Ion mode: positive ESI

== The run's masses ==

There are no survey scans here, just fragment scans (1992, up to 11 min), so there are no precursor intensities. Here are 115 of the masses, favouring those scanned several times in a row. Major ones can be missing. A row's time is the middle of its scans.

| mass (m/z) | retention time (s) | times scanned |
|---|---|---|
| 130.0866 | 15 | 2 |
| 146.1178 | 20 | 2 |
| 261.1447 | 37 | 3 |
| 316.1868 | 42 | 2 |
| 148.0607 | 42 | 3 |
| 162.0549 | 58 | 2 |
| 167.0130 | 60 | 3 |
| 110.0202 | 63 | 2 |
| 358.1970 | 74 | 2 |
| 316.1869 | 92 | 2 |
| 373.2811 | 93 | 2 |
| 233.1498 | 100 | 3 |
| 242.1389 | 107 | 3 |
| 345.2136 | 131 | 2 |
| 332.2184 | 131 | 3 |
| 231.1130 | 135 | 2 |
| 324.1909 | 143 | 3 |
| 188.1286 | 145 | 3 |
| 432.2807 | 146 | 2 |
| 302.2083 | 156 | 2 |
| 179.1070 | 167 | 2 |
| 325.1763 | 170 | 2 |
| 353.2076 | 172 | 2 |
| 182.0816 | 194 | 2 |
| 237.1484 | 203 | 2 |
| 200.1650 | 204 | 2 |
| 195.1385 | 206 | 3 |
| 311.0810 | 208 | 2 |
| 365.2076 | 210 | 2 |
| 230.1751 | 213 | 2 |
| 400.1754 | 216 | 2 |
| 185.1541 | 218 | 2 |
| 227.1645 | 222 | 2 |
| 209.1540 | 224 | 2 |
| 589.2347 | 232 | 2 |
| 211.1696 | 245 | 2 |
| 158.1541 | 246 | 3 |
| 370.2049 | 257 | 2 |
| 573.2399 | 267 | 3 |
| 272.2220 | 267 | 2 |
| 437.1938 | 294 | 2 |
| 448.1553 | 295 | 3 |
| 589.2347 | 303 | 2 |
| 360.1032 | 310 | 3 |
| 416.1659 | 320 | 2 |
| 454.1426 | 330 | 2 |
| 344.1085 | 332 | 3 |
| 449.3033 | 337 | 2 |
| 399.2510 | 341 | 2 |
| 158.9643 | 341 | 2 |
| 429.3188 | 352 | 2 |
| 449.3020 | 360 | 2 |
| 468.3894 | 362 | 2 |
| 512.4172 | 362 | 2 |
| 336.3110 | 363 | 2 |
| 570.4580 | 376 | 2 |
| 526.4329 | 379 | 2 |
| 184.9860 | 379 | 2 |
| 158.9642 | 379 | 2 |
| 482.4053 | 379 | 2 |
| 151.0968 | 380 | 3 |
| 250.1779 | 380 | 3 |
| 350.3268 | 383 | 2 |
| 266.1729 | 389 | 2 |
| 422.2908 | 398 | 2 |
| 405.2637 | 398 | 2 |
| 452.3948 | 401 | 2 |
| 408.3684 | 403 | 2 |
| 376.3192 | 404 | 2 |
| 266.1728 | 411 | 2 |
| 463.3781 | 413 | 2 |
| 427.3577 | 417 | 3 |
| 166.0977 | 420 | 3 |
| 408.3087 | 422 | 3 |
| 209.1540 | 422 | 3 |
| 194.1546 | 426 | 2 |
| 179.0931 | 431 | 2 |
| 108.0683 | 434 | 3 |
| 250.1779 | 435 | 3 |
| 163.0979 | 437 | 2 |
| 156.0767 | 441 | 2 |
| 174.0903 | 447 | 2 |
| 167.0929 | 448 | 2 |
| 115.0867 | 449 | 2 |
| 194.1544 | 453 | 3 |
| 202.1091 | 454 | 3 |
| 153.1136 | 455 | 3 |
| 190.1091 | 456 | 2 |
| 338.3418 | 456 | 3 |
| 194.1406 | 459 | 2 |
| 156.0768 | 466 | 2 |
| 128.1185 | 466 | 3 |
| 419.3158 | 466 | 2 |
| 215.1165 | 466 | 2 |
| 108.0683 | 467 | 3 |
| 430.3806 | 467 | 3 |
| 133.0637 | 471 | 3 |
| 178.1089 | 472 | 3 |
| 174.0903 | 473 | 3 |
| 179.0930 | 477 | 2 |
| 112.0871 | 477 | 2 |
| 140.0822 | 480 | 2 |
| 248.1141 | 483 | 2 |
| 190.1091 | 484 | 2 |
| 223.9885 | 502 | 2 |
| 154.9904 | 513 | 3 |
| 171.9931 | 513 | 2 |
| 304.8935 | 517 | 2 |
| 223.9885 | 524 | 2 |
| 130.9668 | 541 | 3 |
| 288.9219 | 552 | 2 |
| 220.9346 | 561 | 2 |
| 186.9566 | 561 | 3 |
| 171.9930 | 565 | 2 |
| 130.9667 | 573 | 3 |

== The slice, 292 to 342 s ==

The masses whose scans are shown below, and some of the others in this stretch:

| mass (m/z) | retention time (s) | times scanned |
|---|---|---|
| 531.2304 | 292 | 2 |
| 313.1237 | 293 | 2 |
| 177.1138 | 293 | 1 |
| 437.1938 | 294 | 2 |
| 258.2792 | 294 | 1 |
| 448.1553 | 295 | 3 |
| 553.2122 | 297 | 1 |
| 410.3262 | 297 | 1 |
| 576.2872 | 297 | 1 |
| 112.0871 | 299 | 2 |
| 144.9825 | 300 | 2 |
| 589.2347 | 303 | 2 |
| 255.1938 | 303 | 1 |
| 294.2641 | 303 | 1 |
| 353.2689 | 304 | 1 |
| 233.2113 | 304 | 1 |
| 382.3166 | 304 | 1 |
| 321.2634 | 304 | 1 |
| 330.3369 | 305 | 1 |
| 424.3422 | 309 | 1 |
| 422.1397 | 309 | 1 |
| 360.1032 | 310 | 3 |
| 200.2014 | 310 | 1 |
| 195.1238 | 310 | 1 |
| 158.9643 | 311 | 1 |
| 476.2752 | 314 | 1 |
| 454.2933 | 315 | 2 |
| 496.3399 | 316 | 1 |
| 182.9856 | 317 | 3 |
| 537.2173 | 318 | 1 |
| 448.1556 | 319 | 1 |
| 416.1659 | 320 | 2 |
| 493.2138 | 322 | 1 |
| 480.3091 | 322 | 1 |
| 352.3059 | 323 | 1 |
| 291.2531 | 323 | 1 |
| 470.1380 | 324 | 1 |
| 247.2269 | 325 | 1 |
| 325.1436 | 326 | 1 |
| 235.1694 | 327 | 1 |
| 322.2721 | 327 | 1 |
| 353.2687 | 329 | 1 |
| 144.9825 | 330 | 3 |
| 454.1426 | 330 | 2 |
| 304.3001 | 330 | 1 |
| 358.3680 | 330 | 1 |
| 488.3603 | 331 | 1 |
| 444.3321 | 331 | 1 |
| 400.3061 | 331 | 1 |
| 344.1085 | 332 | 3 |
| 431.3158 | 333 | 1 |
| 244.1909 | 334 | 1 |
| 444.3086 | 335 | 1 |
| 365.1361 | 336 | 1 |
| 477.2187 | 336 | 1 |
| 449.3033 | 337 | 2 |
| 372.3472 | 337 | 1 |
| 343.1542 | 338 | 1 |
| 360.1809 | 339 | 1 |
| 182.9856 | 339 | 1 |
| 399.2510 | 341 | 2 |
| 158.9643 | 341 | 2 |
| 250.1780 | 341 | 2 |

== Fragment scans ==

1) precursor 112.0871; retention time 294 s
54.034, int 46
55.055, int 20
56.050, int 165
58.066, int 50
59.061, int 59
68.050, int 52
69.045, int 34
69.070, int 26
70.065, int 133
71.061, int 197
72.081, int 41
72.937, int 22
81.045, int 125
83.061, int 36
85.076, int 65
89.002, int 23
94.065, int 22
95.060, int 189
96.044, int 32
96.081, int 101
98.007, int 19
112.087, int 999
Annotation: Ion formula C5H10N3+; adduct and structure open. Confidence 1.00.
Assigned peaks: 112.087 C5H10N3+ precursor | 95.060 C5H7N2+ loss of NH3 | 85.076 C4H9N2+ loss of HCN | 83.061 C4H7N2+ loss of CH3N | 81.045 C4H5N2+ loss of CH5N | 72.081 C4H10N+ loss of CN2 | 71.061 C3H7N2+ loss of C2H3N | 70.065 C4H8N+ loss of CH2N2 | 69.045 C3H5N2+ loss of C2H5N | 68.050 C4H6N+ loss of CH4N2 | 59.061 C2H7N2+ loss of C3H3N | 58.066 C3H8N+ loss of C2H2N2 | 56.050 C3H6N+ loss of C2H4N2 | 55.055 C4H7+ loss of CH3N3 | 54.034 C3H4N+ loss of C2H6N2

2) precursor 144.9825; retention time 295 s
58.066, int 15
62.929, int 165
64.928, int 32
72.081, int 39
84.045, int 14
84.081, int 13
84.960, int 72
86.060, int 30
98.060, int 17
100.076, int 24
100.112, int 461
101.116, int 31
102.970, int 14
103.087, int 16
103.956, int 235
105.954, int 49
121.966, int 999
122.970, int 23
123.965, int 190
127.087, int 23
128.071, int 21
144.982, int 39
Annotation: Reads as inorganic or metal-containing ion. Confidence 0.80.

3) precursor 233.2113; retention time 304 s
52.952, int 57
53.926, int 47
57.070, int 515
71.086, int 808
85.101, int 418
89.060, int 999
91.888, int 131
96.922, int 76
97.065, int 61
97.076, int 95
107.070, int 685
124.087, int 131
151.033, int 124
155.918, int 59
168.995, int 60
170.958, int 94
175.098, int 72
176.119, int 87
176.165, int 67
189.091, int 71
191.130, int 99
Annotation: Tentatively 2-(2-nonoxyethoxy)ethanol, CCCCCCCCCOCCOCCO (C13H28O3, [M+H]+). Confidence 0.55.
Assigned peaks: 107.070 C4H11O3+ | 97.065 C6H9O+ | 85.101 C6H13+ | 71.086 C5H11+ | 57.070 C4H9+
Structure candidates for C13H28O3 [M+H]+, most likely first: 0.55 2-(2-nonoxyethoxy)ethanol, CCCCCCCCCOCCOCCO | 0.04 2-[2-(7-methyloctoxy)ethoxy]ethanol, CC(C)CCCCCCOCCOCCO | 0.41 other

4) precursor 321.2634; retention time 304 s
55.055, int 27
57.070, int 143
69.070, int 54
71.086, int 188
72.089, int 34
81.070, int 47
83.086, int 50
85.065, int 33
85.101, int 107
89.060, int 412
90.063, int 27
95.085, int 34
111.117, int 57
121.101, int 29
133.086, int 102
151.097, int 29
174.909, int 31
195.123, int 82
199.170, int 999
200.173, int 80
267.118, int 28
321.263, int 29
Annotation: Ion formula C17H37O5+; adduct and structure open. Much of the strong signal is not assigned to this ion.

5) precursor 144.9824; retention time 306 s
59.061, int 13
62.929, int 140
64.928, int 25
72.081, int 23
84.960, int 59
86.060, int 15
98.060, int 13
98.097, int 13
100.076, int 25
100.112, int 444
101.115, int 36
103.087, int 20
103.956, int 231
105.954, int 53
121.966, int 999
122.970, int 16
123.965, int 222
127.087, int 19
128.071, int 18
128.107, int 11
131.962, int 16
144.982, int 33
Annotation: Reads as inorganic or metal-containing ion. Confidence 0.80.

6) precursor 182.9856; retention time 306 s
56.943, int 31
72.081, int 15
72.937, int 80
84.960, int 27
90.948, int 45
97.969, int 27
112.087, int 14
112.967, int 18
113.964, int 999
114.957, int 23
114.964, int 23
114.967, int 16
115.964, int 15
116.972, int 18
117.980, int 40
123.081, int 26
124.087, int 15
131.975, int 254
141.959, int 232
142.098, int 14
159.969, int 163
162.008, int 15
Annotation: Reads as inorganic or metal-containing ion. Confidence 0.80.

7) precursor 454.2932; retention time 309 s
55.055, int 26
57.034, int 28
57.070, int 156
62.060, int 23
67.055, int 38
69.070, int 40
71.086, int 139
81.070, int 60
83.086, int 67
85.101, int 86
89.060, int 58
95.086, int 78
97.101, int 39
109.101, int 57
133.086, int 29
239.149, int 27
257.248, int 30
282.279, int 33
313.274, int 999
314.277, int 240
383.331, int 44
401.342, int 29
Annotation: LPE 16:0, C21H44NO7P, [M+H]+; lysophosphatidylethanolamine by its class-specific fragments.
Assigned peaks: 313.274 C19H37O3+ | 109.101 C8H13+ | 95.086 C7H11+ | 89.060 C4H9O2+ | 85.101 C6H13+ | 83.086 C6H11+ | 81.070 C6H9+ | 71.086 C5H11+ | 57.070 C4H9+

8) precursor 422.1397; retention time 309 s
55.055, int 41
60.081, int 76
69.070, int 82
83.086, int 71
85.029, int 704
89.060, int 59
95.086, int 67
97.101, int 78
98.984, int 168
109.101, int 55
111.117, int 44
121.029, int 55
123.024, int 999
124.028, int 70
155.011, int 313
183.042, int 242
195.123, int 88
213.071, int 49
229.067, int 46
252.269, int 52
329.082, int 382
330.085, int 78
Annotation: By mass alone: 109.101 C8H13+, 97.101 C7H13+, 95.086 C7H11+, 89.060 C4H9O2+, 85.029 C4H5O2+, 83.086 C6H11+, 69.070 C5H9+, 60.081 C3H10N+.

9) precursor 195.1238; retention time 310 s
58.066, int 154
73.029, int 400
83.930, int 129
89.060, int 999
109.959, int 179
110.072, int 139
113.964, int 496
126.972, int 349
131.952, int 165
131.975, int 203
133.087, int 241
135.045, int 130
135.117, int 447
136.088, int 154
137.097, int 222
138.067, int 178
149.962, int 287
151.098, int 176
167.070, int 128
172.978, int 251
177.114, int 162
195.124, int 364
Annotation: Best ion formula, uncertain: C9H15N4O+. This ion alone may not settle the call.

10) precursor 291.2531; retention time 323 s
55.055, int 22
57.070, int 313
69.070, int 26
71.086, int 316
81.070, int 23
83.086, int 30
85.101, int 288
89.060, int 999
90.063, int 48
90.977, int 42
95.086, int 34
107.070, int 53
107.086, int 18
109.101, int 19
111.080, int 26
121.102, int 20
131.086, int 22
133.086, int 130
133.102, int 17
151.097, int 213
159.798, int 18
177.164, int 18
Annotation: Tentatively 2-[2-(2-decoxyethoxy)ethoxy]ethanol, CCCCCCCCCCOCCOCCOCCO or a related isomer (C16H34O4, [M+H]+). Confidence 0.53. Likely class: Organooxygen compounds.
Assigned peaks: 151.097 C6H15O4+ | 107.070 C4H11O3+ | 85.101 C6H13+ | 71.086 C5H11+ | 57.070 C4H9+

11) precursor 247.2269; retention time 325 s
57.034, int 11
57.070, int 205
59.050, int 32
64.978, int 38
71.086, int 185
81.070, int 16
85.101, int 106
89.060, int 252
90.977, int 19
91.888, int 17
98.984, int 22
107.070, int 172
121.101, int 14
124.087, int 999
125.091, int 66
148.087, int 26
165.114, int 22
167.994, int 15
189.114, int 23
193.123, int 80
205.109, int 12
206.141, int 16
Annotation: Best ion formula, uncertain: C14H31O3+.

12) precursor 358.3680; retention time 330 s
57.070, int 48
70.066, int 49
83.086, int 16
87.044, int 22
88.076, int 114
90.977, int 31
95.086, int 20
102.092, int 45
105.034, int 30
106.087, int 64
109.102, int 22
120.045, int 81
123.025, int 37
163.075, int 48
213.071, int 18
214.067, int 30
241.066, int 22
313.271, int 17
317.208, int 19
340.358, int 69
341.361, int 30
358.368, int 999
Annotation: Ion C22H48NO2+, likely [M+H]+ of C22H47NO2; structure open. Confidence 0.76.
Assigned peaks: 358.368 C22H48NO2+ precursor | 340.358 C22H46NO+ loss of H2O | 109.102 C8H13+ | 106.087 C4H12NO2+ | 102.092 C5H12NO+ | 95.086 C7H11+ | 88.076 C4H10NO+ | 87.044 C4H7O2+ | 83.086 C6H11+ | 70.066 C4H8N+ | 57.070 C4H9+

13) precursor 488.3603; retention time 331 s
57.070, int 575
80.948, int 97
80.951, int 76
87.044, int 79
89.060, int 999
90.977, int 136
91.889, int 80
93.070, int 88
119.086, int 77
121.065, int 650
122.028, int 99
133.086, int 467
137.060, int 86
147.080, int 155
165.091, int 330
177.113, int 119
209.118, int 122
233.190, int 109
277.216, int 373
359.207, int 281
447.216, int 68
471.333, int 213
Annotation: Likely CC(C)(C)CC(C)(C)c1ccc(OCCOCCOCCOCCOCCOCCO)cc1 (C26H46O7, [M+NH4]+). Confidence 0.76.
Assigned peaks: 471.333 C26H47O7+ loss of NH3 | 359.207 C18H31O7+ (*c1ccc(OCCOCCOCCOCCOCCOCCO)cc1) | 233.190 C16H25O+ (*CCOc1ccc(C(C)(C)CC(C)(C)C)cc1) | 209.118 C12H17O3+ | 165.091 C10H13O2+ | 147.080 C10H11O+ | 137.060 C8H9O2+ | 121.065 C8H9O+ | 119.086 C9H11+ | 93.070 C7H9+ | 87.044 C4H7O2+ | 57.070 C4H9+ (*C(C)(C)C)
Structure candidates for C26H46O7 [M+NH4]+, most likely first: 0.76 CC(C)(C)CC(C)(C)c1ccc(OCCOCCOCCOCCOCCOCCO)cc1 | 0.24 other

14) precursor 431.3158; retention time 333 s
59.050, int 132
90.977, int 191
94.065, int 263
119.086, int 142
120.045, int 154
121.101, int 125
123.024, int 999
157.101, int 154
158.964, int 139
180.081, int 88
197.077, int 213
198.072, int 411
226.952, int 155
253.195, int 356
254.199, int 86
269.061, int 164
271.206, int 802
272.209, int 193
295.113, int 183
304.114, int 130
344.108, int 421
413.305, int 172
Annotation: Ion C27H43O4+, likely [M+H]+ of C27H42O4; structure open.

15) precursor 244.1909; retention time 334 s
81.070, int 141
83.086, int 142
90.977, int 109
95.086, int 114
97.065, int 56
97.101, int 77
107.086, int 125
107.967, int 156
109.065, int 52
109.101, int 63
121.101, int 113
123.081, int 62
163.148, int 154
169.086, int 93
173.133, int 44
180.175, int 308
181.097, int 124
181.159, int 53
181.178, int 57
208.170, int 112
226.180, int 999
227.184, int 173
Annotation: Ion C13H26NO3+, likely [M+H]+ of C13H25NO3; structure open. Confidence 0.94. Likely class: Fatty Acyls.
Assigned peaks: 226.180 C13H24NO2+ loss of H2O | 208.170 C13H22NO+ loss of 2 H2O | 181.159 C12H21O+ loss of CH5NO2 | 180.175 C12H22N+ loss of CH2O2 + H2O | 173.133 C13H17+ | 163.148 C12H19+ | 123.081 C8H11O+ | 121.101 C9H13+ | 109.101 C8H13+ | 109.065 C7H9O+ | 107.086 C8H11+ | 97.101 C7H13+ | 97.065 C6H9O+ | 95.086 C7H11+ | 83.086 C6H11+ | 81.070 C6H9+
Structure candidates for C13H25NO3 [M+H]+, most likely first: 0.13 13-amino-13-oxotridecanoic acid, NC(=O)CCCCCCCCCCCC(=O)O (in silico) | 0.05 N-Undecanoylglycine, CCCCCCCCCCC(=O)NCC(=O)O | 0.82 other

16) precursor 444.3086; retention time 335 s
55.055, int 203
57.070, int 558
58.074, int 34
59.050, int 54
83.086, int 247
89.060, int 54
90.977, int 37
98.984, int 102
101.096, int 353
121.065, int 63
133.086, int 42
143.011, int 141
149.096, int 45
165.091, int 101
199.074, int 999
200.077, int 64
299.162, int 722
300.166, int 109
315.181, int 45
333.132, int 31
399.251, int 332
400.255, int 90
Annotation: Ion C20H47NO7P+, likely [M+NH4]+ of C20H43O7P; structure open. Confidence 0.86.
Assigned peaks: 399.251 C18H40O7P+ loss of C2H7N | 299.162 C12H28O6P+ | 199.074 C6H16O5P+ | 165.091 C10H13O2+ | 149.096 C10H13O+ | 143.011 C2H8O5P+ | 133.086 C6H13O3+ | 121.065 C8H9O+ | 101.096 C6H13O+ | 98.984 H4O4P+ | 89.060 C4H9O2+ | 83.086 C6H11+ | 59.050 C3H7O+ | 57.070 C4H9+ | 55.055 C4H7+

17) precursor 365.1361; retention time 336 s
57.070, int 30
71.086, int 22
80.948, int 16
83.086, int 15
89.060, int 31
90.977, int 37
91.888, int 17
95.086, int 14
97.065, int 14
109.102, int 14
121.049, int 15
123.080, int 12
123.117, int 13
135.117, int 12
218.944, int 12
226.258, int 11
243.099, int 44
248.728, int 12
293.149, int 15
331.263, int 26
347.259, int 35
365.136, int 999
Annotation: Tentatively Di(propylene glycol) dibenzoate, CC(COCC(C)OC(=O)c1ccccc1)OC(=O)c1ccccc1 or a related isomer (C20H22O5, [M+Na]+). This ion alone may not settle the call. Confidence 0.69.
Assigned peaks: 365.136 C20H22NaO5+ precursor | 243.099 C13H16NaO3+ | 135.117 C10H15+ | 123.117 C9H15+ | 123.080 C8H11O+ | 121.049 C4H9O4+ | 109.102 C8H13+ | 97.065 C6H9O+ | 95.086 C7H11+ | 83.086 C6H11+ | 71.086 C5H11+ | 57.070 C4H9+

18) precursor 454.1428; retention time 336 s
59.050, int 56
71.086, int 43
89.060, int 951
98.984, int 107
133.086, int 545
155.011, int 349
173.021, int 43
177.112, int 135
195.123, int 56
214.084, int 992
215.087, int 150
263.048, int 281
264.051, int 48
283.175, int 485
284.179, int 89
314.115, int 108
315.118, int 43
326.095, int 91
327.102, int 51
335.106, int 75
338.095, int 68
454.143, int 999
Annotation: By mass alone: 133.086 C6H13O3+, 89.060 C4H9O2+, 59.050 C3H7O+.

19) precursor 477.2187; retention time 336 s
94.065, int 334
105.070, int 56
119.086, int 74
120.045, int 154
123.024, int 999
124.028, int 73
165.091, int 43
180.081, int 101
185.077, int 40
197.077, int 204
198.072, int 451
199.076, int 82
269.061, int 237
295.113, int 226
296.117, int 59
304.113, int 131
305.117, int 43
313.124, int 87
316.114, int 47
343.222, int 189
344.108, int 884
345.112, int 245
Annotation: By mass alone: 119.086 C9H11+, 105.070 C8H9+, 94.065 C6H8N+.

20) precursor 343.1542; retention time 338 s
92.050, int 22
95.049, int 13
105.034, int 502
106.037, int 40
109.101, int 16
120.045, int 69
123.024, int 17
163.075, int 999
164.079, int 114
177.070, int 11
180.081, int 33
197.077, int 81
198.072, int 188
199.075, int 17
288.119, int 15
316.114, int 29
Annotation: Appears at about the same time as scan 17, and together they fit one molecule, C20H22O5, as [M+Na]+ there and [M+H]+ here. The ion is then C20H23O5+.
Assigned peaks: 163.075 C10H11O2+ | 105.034 C7H5O+
Structure candidates for C20H22O5 [M+H]+, most likely first: 0.25 Di(propylene glycol) dibenzoate, CC(COCC(C)OC(=O)c1ccccc1)OC(=O)c1ccccc1 | 0.17 2-(2-benzoyloxypropoxy)propyl benzoate, CC(COC(=O)c1ccccc1)OCC(C)OC(=O)c1ccccc1 | 0.07 3-(3-benzoyloxypropoxy)propyl benzoate, O=C(OCCCOCCCOC(=O)c1ccccc1)c1ccccc1 | 0.51 other

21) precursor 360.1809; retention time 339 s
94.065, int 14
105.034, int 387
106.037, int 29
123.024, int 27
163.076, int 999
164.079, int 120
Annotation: Comes out with scan 17, and the two masses fit one molecule, C20H22O5, as [M+Na]+ there and [M+NH4]+ here. Tentatively Di(propylene glycol) dibenzoate, CC(COCC(C)OC(=O)c1ccccc1)OC(=O)c1ccccc1 (C20H22O5, [M+NH4]+). Confidence 0.63. Likely class: Benzene and substituted derivatives.
Assigned peaks: 163.076 C10H11O2+ | 105.034 C7H5O+
Structure candidates for C20H22O5 [M+NH4]+, most likely first: 0.63 Di(propylene glycol) dibenzoate, CC(COCC(C)OC(=O)c1ccccc1)OC(=O)c1ccccc1 | 0.14 2-(2-benzoyloxypropoxy)propyl benzoate, CC(COC(=O)c1ccccc1)OCC(C)OC(=O)c1ccccc1 | 0.06 2-(1-benzoyloxypropan-2-yloxy)propyl benzoate, CC(COC(=O)c1ccccc1)OC(C)COC(=O)c1ccccc1 | 0.04 3-(3-benzoyloxypropoxy)propyl benzoate, O=C(OCCCOCCCOC(=O)c1ccccc1)c1ccccc1 | 0.13 other

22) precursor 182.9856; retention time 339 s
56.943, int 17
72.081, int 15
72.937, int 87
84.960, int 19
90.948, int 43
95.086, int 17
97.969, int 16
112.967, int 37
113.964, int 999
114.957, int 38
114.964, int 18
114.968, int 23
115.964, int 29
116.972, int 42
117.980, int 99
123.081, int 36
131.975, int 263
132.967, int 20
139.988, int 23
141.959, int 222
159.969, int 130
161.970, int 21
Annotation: Reads as inorganic or metal-containing ion. Confidence 0.80.

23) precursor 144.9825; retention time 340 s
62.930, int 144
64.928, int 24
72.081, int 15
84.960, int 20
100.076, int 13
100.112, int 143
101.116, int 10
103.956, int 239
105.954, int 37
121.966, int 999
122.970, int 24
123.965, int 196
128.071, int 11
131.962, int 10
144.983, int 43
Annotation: Reads as inorganic or metal-containing ion. Confidence 0.80.

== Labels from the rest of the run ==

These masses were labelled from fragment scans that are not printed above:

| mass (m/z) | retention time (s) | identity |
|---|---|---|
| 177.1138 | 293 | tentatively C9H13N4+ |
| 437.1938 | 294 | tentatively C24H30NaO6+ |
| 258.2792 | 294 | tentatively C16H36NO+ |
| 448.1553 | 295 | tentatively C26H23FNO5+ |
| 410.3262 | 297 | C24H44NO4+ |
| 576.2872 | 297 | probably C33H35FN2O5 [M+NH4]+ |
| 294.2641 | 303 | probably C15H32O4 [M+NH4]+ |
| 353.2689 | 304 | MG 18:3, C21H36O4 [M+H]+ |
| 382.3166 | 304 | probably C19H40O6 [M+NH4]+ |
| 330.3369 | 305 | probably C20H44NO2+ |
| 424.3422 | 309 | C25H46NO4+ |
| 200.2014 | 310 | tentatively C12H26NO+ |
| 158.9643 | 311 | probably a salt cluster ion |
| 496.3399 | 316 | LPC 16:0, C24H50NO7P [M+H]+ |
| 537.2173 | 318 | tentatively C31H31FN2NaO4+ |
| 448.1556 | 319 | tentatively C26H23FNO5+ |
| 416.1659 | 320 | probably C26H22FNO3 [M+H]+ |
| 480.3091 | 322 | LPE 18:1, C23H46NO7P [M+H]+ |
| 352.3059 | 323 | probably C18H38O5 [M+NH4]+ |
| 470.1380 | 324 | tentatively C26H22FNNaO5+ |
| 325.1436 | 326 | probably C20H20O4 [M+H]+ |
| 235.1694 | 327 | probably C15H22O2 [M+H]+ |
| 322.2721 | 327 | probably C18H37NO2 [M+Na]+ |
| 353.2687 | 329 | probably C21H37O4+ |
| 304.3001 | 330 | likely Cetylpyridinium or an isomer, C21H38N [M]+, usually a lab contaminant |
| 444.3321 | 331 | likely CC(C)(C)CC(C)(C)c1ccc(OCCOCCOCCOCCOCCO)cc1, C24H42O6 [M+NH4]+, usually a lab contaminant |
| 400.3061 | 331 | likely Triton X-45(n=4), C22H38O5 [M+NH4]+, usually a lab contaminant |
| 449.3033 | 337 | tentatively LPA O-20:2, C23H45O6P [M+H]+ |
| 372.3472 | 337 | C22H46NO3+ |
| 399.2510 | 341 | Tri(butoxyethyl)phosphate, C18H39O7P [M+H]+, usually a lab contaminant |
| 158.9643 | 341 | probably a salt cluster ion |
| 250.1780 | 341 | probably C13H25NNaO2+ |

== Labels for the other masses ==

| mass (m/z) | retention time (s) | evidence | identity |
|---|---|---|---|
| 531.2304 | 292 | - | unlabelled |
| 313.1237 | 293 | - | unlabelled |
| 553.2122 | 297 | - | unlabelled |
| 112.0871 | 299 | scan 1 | C5H10N3+ |
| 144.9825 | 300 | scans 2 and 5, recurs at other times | probably an inorganic or metal-containing ion (perhaps background, or a peak's tail) |
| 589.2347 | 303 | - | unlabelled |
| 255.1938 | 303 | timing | probably [M+Na]+ of the molecule that gives 233.2113 (tentatively 2-(2-nonoxyethoxy)ethanol), usually a lab contaminant |
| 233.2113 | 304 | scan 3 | tentatively 2-(2-nonoxyethoxy)ethanol, C13H28O3 [M+H]+, usually a lab contaminant |
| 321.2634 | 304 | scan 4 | probably C17H37O5+ (the spectrum may be mixed) |
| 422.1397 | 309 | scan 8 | unlabelled |
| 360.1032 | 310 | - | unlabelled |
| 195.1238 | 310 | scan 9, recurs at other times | tentatively C9H15N4O+ (perhaps background, or a peak's tail) |
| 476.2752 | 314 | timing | probably [M+Na]+ of the molecule that gives 454.2933 (LPE 16:0) |
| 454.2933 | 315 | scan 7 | LPE 16:0, C21H44NO7P [M+H]+ |
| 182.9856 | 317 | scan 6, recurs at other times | probably an inorganic or metal-containing ion (perhaps background, or a peak's tail) |
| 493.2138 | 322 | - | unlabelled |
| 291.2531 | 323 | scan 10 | tentatively 2-[2-(2-decoxyethoxy)ethoxy]ethanol or an isomer, C16H34O4 [M+H]+, usually a lab contaminant |
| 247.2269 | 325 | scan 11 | tentatively C14H31O3+ |
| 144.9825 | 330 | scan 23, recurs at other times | probably an inorganic or metal-containing ion (perhaps background, or a peak's tail) |
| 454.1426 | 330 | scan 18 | unlabelled |
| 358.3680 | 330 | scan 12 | probably C22H47NO2 [M+H]+ |
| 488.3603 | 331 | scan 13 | likely CC(C)(C)CC(C)(C)c1ccc(OCCOCCOCCOCCOCCOCCO)cc1, C26H46O7 [M+NH4]+, usually a lab contaminant |
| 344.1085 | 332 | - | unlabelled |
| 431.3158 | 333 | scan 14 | probably C27H42O4 [M+H]+ |
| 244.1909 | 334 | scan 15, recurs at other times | probably C13H25NO3 [M+H]+ (perhaps background, or a peak's tail) |
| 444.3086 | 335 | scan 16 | probably C20H43O7P [M+NH4]+ |
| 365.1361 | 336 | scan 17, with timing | probably [M+Na]+ of the molecule that gives 360.1809 (tentatively Di(propylene glycol) dibenzoate), usually a lab contaminant |
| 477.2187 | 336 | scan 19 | unlabelled |
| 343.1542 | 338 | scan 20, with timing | probably [M+H]+ of the molecule that gives 360.1809 (tentatively Di(propylene glycol) dibenzoate), usually a lab contaminant |
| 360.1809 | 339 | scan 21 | tentatively Di(propylene glycol) dibenzoate, C20H22O5 [M+NH4]+, usually a lab contaminant |
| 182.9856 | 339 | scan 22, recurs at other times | probably an inorganic or metal-containing ion (perhaps background, or a peak's tail) |

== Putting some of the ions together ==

- At 304 s, 2 masses probably come from one molecule, tentatively 2-(2-nonoxyethoxy)ethanol (C13H28O3), usually a lab contaminant: 233.2113 [M+H]+ and 255.1938 [M+Na]+.
- At 315 s, 2 masses probably come from one molecule, LPE 16:0 (C21H44NO7P): 454.2933 [M+H]+ and 476.2752 [M+Na]+.
- At 339 s, 3 masses probably come from one molecule, tentatively Di(propylene glycol) dibenzoate (C20H22O5), usually a lab contaminant: 360.1809 [M+NH4]+, 343.1542 [M+H]+ and 365.1361 [M+Na]+.